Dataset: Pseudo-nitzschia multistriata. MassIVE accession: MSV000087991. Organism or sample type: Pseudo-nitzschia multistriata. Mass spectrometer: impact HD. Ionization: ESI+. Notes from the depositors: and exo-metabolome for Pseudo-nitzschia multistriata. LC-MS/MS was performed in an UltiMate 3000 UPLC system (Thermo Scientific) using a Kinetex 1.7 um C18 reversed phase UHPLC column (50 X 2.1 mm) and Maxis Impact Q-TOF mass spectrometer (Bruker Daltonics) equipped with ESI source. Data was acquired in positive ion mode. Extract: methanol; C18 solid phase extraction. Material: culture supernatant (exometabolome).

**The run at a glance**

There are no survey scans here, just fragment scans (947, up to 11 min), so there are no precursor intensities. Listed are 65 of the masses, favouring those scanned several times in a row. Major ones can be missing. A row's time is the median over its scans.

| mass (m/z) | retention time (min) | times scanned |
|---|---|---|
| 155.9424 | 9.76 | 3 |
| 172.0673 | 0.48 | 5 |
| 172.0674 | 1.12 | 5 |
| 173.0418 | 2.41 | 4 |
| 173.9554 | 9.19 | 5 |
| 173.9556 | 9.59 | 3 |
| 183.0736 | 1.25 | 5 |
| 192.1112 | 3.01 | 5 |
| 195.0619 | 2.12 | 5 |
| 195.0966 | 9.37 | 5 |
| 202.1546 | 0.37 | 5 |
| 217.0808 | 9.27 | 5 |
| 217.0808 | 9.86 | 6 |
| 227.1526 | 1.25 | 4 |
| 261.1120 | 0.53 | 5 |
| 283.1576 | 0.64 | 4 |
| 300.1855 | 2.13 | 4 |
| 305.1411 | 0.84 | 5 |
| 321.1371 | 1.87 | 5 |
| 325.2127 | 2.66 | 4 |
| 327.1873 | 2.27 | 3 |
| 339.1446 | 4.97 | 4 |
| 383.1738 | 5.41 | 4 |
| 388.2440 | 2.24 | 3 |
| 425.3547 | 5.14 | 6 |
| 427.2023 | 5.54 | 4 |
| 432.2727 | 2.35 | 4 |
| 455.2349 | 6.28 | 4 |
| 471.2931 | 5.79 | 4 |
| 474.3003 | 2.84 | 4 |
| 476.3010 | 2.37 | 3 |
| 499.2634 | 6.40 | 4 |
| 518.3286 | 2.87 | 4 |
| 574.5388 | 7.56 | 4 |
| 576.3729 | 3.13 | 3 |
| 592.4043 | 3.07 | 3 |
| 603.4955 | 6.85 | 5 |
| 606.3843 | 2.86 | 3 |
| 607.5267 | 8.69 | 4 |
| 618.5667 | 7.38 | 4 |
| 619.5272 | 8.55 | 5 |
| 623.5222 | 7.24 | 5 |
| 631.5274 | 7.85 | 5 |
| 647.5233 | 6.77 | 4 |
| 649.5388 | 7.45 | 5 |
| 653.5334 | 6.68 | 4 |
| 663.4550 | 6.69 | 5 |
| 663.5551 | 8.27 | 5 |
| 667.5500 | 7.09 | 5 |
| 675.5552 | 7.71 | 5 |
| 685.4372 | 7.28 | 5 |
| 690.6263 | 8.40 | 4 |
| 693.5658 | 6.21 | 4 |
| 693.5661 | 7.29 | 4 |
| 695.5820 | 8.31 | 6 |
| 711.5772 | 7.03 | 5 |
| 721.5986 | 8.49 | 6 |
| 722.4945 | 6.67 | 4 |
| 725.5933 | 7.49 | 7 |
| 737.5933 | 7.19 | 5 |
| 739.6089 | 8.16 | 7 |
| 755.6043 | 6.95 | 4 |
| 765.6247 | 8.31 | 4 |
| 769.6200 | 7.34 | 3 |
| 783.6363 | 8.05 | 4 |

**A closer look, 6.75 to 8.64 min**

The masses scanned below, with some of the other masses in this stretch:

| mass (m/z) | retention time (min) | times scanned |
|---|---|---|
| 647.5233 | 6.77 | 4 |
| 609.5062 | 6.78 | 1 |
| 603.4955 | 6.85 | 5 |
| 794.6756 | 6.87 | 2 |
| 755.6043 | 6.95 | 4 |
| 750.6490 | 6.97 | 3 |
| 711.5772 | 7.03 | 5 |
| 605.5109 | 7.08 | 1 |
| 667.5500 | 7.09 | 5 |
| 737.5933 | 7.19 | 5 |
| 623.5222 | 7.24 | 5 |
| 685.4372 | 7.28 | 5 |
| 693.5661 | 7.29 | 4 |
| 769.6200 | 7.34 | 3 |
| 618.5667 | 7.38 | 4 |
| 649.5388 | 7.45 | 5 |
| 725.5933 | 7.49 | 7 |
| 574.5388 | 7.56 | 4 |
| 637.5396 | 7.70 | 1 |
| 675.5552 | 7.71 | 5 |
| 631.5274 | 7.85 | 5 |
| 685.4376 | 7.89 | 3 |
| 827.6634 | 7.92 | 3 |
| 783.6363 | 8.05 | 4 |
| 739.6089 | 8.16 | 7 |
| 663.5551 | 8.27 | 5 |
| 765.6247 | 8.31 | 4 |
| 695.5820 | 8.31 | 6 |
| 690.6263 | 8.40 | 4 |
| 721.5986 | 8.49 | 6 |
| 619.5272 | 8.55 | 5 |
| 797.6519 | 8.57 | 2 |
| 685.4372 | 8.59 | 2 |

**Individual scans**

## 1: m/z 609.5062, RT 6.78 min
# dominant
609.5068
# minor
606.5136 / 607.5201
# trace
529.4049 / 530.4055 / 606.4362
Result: Likely inorganic or metal-containing ion.

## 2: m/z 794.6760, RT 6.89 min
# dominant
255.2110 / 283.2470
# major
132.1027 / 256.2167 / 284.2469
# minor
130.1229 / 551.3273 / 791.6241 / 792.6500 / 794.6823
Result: Low-mass fragments fit 130.1229 C7H16NO+.

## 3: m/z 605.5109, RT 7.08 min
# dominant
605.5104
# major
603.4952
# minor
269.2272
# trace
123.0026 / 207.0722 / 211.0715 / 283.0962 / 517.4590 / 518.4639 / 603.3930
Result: Candidate ion formulas, none certain: C33H69N2O7+ 0.19.

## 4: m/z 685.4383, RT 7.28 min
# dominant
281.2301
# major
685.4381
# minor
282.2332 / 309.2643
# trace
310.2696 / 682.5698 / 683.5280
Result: Composition C42H63NaO4P+; not identified further. Another ion of the same compound would help confirm this. Some main peaks are unassigned, so the spectrum may be mixed.

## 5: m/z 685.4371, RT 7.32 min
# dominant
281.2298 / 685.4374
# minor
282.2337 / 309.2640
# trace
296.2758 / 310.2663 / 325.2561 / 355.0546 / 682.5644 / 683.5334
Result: Composition C42H63NaO4P+; not identified further. Another ion of the same compound would help confirm this.

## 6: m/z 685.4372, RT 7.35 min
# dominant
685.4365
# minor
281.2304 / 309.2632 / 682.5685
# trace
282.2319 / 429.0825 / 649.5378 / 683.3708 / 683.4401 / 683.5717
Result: Composition C42H63NaO4P+; not identified further. Another ion of the same compound would help confirm this.

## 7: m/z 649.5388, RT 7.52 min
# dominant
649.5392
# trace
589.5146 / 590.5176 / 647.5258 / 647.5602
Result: Likely inorganic or metal-containing ion.

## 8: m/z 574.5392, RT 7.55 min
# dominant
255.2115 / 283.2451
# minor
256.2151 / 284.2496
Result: Candidate ion formulas, none certain: C38H72NS+ 0.32.

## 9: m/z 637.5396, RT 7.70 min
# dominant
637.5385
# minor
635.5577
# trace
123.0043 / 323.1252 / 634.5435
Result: Likely inorganic or metal-containing ion.

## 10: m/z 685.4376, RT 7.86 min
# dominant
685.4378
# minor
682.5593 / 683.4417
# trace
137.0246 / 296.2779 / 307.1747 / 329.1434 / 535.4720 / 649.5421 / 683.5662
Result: Composition C42H63NaO4P+; not identified further. Another ion of the same compound would help confirm this.

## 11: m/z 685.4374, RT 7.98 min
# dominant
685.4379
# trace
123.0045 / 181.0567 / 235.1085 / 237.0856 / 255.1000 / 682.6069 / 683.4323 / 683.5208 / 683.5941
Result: Composition C42H63NaO4P+; not identified further. Another ion of the same compound would help confirm this.

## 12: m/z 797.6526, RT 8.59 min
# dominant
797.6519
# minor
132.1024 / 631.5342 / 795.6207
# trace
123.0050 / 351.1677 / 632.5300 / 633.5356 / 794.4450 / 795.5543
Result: Low-mass fragments fit 132.1024 C6H14NO2+.

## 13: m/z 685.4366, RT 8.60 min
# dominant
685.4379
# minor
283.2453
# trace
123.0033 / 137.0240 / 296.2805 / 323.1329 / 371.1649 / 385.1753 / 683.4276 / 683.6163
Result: Composition C42H63NaO4P+; not identified further. Another ion of the same compound would help confirm this.

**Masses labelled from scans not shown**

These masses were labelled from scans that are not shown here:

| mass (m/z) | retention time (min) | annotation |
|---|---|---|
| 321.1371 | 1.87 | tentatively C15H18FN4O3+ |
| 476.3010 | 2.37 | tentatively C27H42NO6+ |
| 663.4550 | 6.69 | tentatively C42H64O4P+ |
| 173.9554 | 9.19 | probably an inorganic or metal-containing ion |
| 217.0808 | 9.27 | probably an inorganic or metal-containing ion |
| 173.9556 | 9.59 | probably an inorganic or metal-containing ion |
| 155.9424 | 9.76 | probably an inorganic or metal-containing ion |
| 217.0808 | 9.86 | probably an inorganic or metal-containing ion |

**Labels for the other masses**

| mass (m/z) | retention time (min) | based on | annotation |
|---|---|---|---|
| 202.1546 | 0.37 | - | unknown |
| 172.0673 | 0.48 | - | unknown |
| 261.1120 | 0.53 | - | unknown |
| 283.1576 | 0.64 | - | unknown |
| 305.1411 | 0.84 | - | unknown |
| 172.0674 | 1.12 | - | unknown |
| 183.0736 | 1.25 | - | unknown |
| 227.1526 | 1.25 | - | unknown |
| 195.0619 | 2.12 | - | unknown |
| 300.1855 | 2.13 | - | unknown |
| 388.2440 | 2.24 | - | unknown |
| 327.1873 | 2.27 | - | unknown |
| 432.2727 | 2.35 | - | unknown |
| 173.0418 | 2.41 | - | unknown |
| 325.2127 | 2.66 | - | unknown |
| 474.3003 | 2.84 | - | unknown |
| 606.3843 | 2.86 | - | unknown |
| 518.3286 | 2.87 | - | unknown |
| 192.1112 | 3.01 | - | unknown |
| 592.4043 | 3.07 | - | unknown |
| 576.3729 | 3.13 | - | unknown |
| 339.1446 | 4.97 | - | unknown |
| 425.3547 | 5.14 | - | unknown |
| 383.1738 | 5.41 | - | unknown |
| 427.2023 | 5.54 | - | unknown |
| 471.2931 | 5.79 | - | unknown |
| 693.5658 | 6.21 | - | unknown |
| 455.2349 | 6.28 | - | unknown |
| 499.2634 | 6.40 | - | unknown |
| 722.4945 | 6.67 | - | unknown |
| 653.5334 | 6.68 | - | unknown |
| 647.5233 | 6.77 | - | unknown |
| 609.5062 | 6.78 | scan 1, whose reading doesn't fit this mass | unknown |
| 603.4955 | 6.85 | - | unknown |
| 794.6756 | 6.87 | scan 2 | unknown |
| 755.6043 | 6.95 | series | probably an ethoxylated polymer, in a series 44.026 Da apart in neutral mass |
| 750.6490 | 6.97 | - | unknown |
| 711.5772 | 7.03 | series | probably an ethoxylated polymer, in a series 44.026 Da apart in neutral mass |
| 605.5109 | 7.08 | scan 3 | unknown |
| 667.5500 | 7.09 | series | probably an ethoxylated polymer, in a series 44.026 Da apart in neutral mass |
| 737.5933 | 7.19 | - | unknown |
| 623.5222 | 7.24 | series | probably an ethoxylated polymer, in a series 44.026 Da apart in neutral mass |
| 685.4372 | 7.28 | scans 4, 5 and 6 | probably C42H63NaO4P+ (the spectrum may be mixed) |
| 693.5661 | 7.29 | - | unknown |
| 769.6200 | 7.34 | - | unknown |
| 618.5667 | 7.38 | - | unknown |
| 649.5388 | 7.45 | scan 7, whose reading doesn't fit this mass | unknown |
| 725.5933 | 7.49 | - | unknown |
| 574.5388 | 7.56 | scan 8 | unknown |
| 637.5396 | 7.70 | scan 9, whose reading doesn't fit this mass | unknown |
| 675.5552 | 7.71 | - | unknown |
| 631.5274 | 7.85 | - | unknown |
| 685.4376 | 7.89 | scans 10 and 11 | probably C42H63NaO4P+ |
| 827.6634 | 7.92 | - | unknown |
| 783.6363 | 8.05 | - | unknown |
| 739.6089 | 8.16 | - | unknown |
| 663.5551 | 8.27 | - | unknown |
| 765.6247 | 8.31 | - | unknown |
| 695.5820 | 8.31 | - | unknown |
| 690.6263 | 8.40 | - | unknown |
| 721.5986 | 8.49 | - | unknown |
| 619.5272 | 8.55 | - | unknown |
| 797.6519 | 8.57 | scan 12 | unknown |
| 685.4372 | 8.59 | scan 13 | probably C42H63NaO4P+ |
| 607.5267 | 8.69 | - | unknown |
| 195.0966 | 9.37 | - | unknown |